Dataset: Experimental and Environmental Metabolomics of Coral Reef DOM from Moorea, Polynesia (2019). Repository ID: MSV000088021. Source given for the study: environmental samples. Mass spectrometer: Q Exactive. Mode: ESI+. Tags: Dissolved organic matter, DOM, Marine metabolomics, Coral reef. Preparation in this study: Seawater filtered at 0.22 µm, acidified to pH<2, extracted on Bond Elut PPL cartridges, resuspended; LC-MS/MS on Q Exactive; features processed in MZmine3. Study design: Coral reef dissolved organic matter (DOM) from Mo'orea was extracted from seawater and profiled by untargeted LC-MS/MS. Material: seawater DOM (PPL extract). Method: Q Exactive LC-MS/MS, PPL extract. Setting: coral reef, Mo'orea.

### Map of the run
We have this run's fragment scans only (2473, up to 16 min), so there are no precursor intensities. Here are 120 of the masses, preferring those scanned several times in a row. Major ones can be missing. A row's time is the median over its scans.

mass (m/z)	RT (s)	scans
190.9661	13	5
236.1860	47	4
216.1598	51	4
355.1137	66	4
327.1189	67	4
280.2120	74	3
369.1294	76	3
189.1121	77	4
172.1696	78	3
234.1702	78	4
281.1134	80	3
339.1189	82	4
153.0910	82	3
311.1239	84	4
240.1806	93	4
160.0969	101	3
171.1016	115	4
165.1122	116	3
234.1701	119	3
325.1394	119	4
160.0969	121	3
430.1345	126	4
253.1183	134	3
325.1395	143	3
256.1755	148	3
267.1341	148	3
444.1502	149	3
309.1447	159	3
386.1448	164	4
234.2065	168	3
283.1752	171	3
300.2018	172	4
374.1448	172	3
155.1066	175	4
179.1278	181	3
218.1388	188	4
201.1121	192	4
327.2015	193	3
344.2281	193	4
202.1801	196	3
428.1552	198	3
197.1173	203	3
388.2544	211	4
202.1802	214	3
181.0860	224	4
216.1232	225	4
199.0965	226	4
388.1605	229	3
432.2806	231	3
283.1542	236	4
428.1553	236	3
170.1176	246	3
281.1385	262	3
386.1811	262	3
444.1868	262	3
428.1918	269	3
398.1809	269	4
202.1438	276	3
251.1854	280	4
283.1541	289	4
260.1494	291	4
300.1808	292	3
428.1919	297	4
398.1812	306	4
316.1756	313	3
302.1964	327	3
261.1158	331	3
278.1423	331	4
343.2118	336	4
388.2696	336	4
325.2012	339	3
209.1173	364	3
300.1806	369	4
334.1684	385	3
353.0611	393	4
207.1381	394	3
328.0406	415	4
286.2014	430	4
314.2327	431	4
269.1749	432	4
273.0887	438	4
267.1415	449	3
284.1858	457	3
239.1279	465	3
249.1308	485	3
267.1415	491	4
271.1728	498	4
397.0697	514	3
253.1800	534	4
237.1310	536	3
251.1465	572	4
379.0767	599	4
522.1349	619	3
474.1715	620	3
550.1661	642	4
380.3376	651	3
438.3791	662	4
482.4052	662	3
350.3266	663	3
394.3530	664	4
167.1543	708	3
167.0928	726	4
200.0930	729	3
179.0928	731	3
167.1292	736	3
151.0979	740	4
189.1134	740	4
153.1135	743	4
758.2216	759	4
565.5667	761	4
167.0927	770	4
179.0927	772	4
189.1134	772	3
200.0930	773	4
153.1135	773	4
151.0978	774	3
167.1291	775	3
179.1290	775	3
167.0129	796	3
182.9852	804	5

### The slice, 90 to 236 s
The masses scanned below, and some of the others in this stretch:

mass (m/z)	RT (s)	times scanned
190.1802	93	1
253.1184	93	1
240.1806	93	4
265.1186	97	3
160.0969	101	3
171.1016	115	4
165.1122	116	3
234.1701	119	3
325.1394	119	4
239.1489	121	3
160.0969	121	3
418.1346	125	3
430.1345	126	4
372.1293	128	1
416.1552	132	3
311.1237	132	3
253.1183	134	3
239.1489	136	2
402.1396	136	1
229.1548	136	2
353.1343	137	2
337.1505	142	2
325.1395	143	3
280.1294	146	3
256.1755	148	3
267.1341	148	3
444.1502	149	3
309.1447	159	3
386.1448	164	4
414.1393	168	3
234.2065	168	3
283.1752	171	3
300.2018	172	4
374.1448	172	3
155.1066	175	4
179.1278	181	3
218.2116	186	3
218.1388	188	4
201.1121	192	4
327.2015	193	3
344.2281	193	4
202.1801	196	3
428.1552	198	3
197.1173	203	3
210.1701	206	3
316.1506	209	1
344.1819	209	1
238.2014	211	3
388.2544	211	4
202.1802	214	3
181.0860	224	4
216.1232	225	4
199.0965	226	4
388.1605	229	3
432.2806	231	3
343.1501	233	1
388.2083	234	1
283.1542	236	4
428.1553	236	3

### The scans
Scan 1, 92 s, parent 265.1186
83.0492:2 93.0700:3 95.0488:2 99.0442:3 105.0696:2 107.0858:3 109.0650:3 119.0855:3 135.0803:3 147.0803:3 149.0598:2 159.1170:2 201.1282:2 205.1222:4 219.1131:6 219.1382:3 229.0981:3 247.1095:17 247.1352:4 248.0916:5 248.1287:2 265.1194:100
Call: The ion is C13H17N2O4+. (p = 0.97).
Assigned peaks:
83.0492 = C5H7O+
93.0700 = C7H9+
95.0488 = C6H7O+
99.0442 = C5H7O2+
105.0696 = C8H9+
107.0858 = C8H11+
109.0650 = C7H9O+
119.0855 = C9H11+
135.0803 = C9H11O+
147.0803 = C10H11O+
149.0598 = C9H9O2+
159.1170 = C12H15+
219.1131 = C12H15N2O2+
229.0981 = C13H13N2O2+
248.0916 = C13H14NO4+
265.1194 = C13H17N2O4+ precursor

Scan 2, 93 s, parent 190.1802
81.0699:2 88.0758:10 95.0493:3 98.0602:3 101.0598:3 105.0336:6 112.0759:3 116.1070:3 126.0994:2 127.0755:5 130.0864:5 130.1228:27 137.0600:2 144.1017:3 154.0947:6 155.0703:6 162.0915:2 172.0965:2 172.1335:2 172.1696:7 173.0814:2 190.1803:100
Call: Ion C10H24NO2+, likely [M+H]+ of C10H23NO2; structure open. (p = 0.85).
Assigned peaks:
81.0699 = C6H9+
88.0758 = C4H10NO+
101.0598 = C5H9O2+
116.1070 = C6H14NO+
130.1228 = C7H16NO+
172.1696 = C10H22NO+
190.1803 = C10H24NO2+ precursor

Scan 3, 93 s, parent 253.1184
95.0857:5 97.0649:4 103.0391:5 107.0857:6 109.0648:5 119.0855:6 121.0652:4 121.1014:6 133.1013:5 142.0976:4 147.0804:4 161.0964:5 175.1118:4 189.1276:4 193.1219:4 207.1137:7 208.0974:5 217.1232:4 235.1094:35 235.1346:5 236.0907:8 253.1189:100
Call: Best ion formula, uncertain: C12H17N2O4+. (p = 0.51).
Assigned peaks:
95.0857 = C7H11+
97.0649 = C6H9O+
103.0391 = C4H7O3+
107.0857 = C8H11+
109.0648 = C7H9O+
119.0855 = C9H11+
121.0652 = C8H9O+
121.1014 = C9H13+
133.1013 = C10H13+
147.0804 = C10H11O+
161.0964 = C11H13O+
207.1137 = C11H15N2O2+
208.0974 = C11H14NO3+
253.1189 = C12H17N2O4+ precursor

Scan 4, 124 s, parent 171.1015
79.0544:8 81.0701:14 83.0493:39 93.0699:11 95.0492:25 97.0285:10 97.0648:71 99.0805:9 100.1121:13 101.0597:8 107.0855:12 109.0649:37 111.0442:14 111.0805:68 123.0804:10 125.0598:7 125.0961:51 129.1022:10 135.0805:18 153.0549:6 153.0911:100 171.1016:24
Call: Ion C9H15O3+, likely [M+H]+ of C9H14O3; structure open. (p = 0.86).
Assigned peaks:
79.0544 = C6H7+
81.0701 = C6H9+
83.0493 = C5H7O+
93.0699 = C7H9+
95.0492 = C6H7O+
97.0285 = C5H5O2+
97.0648 = C6H9O+
99.0805 = C6H11O+
101.0597 = C5H9O2+
107.0855 = C8H11+
109.0649 = C7H9O+
111.0442 = C6H7O2+
111.0805 = C7H11O+
123.0804 = C8H11O+
125.0598 = C7H9O2+
125.0961 = C8H13O+
135.0805 = C9H11O+
153.0911 = C9H13O2+
171.1016 = C9H15O3+ precursor

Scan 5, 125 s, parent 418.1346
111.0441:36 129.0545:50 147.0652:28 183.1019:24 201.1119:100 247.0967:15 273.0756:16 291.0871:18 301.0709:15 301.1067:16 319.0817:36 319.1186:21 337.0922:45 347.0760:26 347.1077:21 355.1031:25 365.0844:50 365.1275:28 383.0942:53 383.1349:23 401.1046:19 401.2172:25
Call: Ion C17H24NO11+, likely [M+NH4]+ of C17H20O11; structure open. (p = 0.90).
Assigned peaks:
111.0441 = C6H7O2+
129.0545 = C6H9O3+
147.0652 = C6H11O4+
183.1019 = C10H15O3+
201.1119 = C10H17O4+
247.0967 = C14H15O4+
273.0756 = C15H13O5+
291.0871 = C15H15O6+
301.0709 = C16H13O6+
319.0817 = C16H15O7+
337.0922 = C16H17O8+
347.0760 = C17H15O8+
355.1031 = C16H19O9+

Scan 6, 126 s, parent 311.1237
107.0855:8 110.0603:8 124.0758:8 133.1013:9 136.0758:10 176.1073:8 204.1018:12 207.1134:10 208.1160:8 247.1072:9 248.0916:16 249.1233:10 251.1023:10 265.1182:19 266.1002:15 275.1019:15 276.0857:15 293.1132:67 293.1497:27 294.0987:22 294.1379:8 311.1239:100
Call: Ion C14H19N2O6+, likely [M+H]+ of C14H18N2O6; structure open. (p = 0.84).
Assigned peaks:
107.0855 = C8H11+
110.0603 = C6H8NO+
124.0758 = C7H10NO+
133.1013 = C10H13+
136.0758 = C8H10NO+
176.1073 = C11H14NO+
204.1018 = C12H14NO2+
207.1134 = C11H15N2O2+
247.1072 = C13H15N2O3+
248.0916 = C13H14NO4+
249.1233 = C13H17N2O3+
251.1023 = C12H15N2O4+
265.1182 = C13H17N2O4+
275.1019 = C14H15N2O4+
293.1132 = C14H17N2O5+
311.1239 = C14H19N2O6+ precursor

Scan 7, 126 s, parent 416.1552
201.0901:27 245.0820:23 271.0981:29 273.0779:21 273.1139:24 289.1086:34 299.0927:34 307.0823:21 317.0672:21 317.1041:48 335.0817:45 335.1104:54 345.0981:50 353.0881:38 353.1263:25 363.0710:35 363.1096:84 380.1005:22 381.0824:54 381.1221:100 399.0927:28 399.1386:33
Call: The ion is C18H26NO10+. This scan alone may not settle the call.

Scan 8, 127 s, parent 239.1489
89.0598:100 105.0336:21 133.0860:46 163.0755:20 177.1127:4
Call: [M+H]+ of C10H22O6; best candidate, uncertain: pentaethylene glycol, OCCOCCOCCOCCOCCO. (p = 0.63).
Structure candidates for C10H22O6 [M+H]+, most likely first:
pentaethylene glycol, OCCOCCOCCOCCOCCO (0.63)
none of these (0.37)
Assigned peaks:
89.0598 = C4H9O2+
105.0336 = C7H5O+
133.0860 = C6H13O3+
177.1127 = C8H17O4+

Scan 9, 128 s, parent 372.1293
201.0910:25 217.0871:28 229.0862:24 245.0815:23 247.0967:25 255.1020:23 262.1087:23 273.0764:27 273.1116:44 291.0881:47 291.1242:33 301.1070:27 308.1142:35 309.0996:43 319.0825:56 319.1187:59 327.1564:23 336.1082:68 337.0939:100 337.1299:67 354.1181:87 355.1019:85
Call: The ion is C16H22NO9+. (p = 1.00).
Assigned peaks:
201.0910 = C13H13O2+
217.0871 = C13H13O3+
229.0862 = C14H13O3+
245.0815 = C14H13O4+
247.0967 = C14H15O4+
273.0764 = C15H13O5+
319.0825 = C16H15O7+
336.1082 = C16H18NO7+
354.1181 = C16H20NO8+
355.1019 = C16H19O9+

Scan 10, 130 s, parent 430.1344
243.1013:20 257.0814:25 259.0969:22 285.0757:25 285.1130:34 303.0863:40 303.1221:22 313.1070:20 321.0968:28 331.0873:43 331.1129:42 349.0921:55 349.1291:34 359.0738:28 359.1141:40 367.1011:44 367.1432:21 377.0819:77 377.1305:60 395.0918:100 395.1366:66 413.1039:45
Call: Ion C18H24NO11+, likely [M+NH4]+ of C18H20O11; structure open.

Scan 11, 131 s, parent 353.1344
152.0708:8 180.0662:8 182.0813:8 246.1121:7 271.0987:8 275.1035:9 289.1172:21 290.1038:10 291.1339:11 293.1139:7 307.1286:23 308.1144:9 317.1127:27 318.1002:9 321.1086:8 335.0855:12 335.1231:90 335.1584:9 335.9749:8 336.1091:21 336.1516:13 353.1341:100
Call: Best ion formula, uncertain: C16H21N2O7+. (p = 0.60).
Assigned peaks:
152.0708 = C8H10NO2+
180.0662 = C9H10NO3+
182.0813 = C9H12NO3+
246.1121 = C14H16NO3+
275.1035 = C14H15N2O4+
291.1339 = C15H19N2O4+
293.1139 = C14H17N2O5+
307.1286 = C15H19N2O5+
317.1127 = C16H17N2O5+
321.1086 = C15H17N2O6+
335.1231 = C16H19N2O6+
336.1091 = C16H18NO7+
353.1341 = C16H21N2O7+ precursor

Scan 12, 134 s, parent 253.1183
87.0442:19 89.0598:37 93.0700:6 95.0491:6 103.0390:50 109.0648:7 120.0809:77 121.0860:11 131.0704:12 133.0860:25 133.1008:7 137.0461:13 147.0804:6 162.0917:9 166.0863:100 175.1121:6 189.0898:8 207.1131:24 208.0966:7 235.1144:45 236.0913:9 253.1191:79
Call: [M+H]+ of C12H16N2O4; a weak lead is Ser-phe, NC(CO)C(=O)NC(Cc1ccccc1)C(=O)O or something close to it. (p = 0.58).
Assigned peaks:
87.0442 = C4H7O2+
89.0598 = C4H9O2+
93.0700 = C7H9+
95.0491 = C6H7O+
103.0390 = C4H7O3+
109.0648 = C7H9O+
120.0809 = C8H10N+
131.0704 = C6H11O3+
133.0860 = C6H13O3+
133.1008 = C10H13+
147.0804 = C10H11O+
162.0917 = C10H12NO+
166.0863 = C9H12NO2+
207.1131 = C11H15N2O2+
208.0966 = C11H14NO3+
236.0913 = C12H14NO4+
253.1191 = C12H17N2O4+ precursor

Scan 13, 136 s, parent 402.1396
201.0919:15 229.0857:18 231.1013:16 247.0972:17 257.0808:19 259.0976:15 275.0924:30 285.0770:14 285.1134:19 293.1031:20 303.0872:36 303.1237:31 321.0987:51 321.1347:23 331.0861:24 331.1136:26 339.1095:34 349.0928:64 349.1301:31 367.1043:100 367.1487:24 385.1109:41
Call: Ion C17H24NO10+, likely [M+NH4]+ of C17H20O10; structure open.

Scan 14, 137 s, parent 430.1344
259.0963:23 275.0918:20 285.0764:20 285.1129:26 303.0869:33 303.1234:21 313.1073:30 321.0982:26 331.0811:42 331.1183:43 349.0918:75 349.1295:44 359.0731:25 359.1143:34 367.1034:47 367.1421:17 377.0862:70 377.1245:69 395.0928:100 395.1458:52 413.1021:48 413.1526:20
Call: Ion C18H24NO11+, likely [M+NH4]+ of C18H20O11; structure open. (p = 0.94).
Assigned peaks:
259.0963 = C15H15O4+
275.0918 = C15H15O5+
285.0764 = C16H13O5+
285.1129 = C17H17O4+
303.0869 = C16H15O6+
303.1234 = C17H19O5+
331.0811 = C17H15O7+
349.0918 = C17H17O8+
367.1034 = C17H19O9+
377.0862 = C18H17O9+

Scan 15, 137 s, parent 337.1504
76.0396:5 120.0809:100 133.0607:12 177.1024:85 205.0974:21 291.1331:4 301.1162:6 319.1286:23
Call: [M+H]+ of C15H20N4O5; a weak lead is NCC(=O)NC(Cc1ccccc1)C(=O)NCC(=O)NCC(=O)O or something close to it. (p = 0.65).
Assigned peaks:
76.0396 = C2H6NO2+
120.0809 = C8H10N+
133.0607 = C4H9N2O3+
177.1024 = C10H13N2O+
205.0974 = C11H13N2O2+

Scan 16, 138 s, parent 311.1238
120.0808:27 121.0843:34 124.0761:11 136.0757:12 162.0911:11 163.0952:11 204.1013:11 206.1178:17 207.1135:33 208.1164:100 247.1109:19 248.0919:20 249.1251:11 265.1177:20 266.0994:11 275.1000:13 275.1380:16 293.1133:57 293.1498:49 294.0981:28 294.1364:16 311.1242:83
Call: Ion C14H19N2O6+, likely [M+H]+ of C14H18N2O6; structure open.

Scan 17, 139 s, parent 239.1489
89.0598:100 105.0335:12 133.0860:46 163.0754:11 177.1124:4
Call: [M+H]+ of C10H22O6, probably pentaethylene glycol, OCCOCCOCCOCCOCCO. (p = 0.83).
Structure candidates for C10H22O6 [M+H]+, most likely first:
pentaethylene glycol, OCCOCCOCCOCCOCCO (0.83)
none of these (0.17)
Assigned peaks:
89.0598 = C4H9O2+
105.0335 = C7H5O+
133.0860 = C6H13O3+
177.1124 = C8H17O4+

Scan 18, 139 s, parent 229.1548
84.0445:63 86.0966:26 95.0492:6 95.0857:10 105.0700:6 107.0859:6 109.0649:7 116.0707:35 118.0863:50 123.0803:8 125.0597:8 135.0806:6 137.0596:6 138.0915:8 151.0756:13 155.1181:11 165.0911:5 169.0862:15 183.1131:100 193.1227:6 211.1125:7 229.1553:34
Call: Ion C11H21N2O3+, likely [M+H]+ of C11H20N2O3; structure open. (p = 0.86).
Assigned peaks:
84.0445 = C4H6NO+
86.0966 = C5H12N+
95.0492 = C6H7O+
95.0857 = C7H11+
105.0700 = C8H9+
107.0859 = C8H11+
109.0649 = C7H9O+
116.0707 = C5H10NO2+
118.0863 = C5H12NO2+
123.0803 = C8H11O+
125.0597 = C7H9O2+
135.0806 = C9H11O+
137.0596 = C8H9O2+
138.0915 = C8H12NO+
151.0756 = C9H11O2+
155.1181 = C8H15N2O+
165.0911 = C10H13O2+
169.0862 = C9H13O3+
183.1131 = C9H15N2O2+
229.1553 = C11H21N2O3+ precursor

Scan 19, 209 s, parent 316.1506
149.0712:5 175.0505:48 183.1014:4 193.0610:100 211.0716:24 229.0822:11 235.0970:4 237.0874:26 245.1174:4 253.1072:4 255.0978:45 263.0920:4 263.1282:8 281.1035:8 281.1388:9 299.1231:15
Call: The ion is C13H22N3O6+.

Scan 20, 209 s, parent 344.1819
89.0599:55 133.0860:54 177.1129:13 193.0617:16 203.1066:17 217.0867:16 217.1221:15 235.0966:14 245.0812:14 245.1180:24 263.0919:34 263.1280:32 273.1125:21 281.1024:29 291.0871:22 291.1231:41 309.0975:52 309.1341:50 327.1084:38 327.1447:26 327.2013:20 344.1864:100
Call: Fragments with one fitting formula: 133.0860 C6H13O3+, 89.0599 C4H9O2+. No confident formula. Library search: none.

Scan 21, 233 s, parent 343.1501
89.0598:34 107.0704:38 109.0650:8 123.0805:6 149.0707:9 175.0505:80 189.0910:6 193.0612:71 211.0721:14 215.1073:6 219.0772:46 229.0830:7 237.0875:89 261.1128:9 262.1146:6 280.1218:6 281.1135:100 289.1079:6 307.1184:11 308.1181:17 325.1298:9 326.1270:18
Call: The ion is C15H23N2O7+. (p = 0.98).
Assigned peaks:
89.0598 = C4H9O2+
107.0704 = C4H11O3+
109.0650 = C7H9O+
123.0805 = C8H11O+
149.0707 = C8H9N2O+
175.0505 = C9H7N2O2+
189.0910 = C12H13O2+
193.0612 = C9H9N2O3+
211.0721 = C9H11N2O4+
215.1073 = C14H15O2+
229.0830 = C9H13N2O5+
237.0875 = C11H13N2O4+
281.1135 = C13H17N2O5+

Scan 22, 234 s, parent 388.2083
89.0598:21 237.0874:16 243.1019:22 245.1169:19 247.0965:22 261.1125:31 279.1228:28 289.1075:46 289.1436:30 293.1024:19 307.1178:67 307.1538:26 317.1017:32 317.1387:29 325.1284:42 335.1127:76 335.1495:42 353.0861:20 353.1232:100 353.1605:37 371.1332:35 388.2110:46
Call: Fragments with one fitting formula: 89.0598 C4H9O2+. No confident formula. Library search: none.

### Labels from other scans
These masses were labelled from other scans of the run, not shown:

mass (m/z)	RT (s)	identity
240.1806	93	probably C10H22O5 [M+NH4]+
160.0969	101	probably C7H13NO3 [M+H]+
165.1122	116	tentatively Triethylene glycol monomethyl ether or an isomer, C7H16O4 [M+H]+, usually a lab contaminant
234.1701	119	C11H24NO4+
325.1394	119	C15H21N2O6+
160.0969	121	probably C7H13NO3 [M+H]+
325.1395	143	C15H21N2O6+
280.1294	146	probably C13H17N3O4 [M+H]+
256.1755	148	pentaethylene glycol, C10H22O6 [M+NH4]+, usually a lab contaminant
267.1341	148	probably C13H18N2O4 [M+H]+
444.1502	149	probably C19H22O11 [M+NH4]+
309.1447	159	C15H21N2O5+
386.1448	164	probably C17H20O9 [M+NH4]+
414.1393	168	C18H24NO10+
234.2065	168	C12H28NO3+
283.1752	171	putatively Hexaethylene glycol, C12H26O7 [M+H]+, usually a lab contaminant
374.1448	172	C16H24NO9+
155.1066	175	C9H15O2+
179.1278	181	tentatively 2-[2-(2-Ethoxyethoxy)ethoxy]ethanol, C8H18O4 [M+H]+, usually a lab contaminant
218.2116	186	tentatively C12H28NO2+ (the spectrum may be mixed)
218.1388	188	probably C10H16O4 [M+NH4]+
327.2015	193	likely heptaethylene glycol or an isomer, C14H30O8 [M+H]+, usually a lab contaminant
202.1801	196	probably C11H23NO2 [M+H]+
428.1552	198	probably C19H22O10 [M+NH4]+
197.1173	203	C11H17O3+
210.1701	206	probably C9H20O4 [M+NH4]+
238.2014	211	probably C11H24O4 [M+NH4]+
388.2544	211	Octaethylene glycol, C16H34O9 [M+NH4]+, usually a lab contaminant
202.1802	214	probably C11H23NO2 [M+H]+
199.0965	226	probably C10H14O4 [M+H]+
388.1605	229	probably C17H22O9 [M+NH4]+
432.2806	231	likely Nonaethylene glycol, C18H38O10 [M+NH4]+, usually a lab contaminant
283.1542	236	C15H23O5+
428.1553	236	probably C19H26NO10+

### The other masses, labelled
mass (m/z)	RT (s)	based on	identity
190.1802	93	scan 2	probably C10H23NO2 [M+H]+
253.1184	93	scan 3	tentatively C12H17N2O4+
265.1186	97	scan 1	C13H17N2O4+
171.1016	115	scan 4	probably C9H14O3 [M+H]+
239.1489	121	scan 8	tentatively pentaethylene glycol, C10H22O6 [M+H]+, usually a lab contaminant
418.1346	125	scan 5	probably C17H20O11 [M+NH4]+
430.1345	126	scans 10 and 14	probably C18H20O11 [M+NH4]+
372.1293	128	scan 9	C16H22NO9+
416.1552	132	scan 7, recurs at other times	probably C18H26NO10+ (perhaps background, or a peak's tail)
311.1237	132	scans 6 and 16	probably C14H18N2O6 [M+H]+
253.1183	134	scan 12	tentatively Ser-phe or an isomer, C12H16N2O4 [M+H]+
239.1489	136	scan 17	likely pentaethylene glycol, C10H22O6 [M+H]+, usually a lab contaminant
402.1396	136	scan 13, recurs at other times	probably C17H20O10 [M+NH4]+ (perhaps background, or a peak's tail)
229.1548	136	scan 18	probably C11H20N2O3 [M+H]+
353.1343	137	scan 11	tentatively C16H21N2O7+
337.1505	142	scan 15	tentatively NCC(=O)NC(Cc1ccccc1)C(=O)NCC(=O)NCC(=O)O or an isomer, C15H20N4O5 [M+H]+
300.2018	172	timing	probably [M+NH4]+ of the molecule that gives 283.1752 (putatively Hexaethylene glycol), usually a lab contaminant
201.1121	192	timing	probably [M+H]+ of the molecule that gives 218.1388 (C10H16O4)
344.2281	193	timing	probably [M+NH4]+ of the molecule that gives 327.2015 (likely heptaethylene glycol or an isomer), usually a lab contaminant
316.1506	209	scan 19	probably C13H22N3O6+
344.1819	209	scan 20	no label
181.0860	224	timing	probably [M+H-H2O]+ of the molecule that gives 199.0965 (C10H14O4)
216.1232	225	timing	probably [M+NH4]+ of the molecule that gives 199.0965 (C10H14O4)
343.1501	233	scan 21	C15H23N2O7+
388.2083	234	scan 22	no label

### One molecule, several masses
- At 171 s, 2 masses probably come from one molecule, putatively Hexaethylene glycol (C12H26O7), usually a lab contaminant: 283.1752 [M+H]+ and 300.2018 [M+NH4]+.
- At 188 s, 2 masses probably come from one molecule, C10H16O4: 218.1388 [M+NH4]+ and 201.1121 [M+H]+.
- At 193 s, 2 masses probably come from one molecule, likely heptaethylene glycol or an isomer (C14H30O8), usually a lab contaminant: 327.2015 [M+H]+ and 344.2281 [M+NH4]+.
- At 226 s, 3 masses probably come from one molecule, C10H14O4: 199.0965 [M+H]+, 216.1232 [M+NH4]+ and 181.0860 [M+H-H2O]+.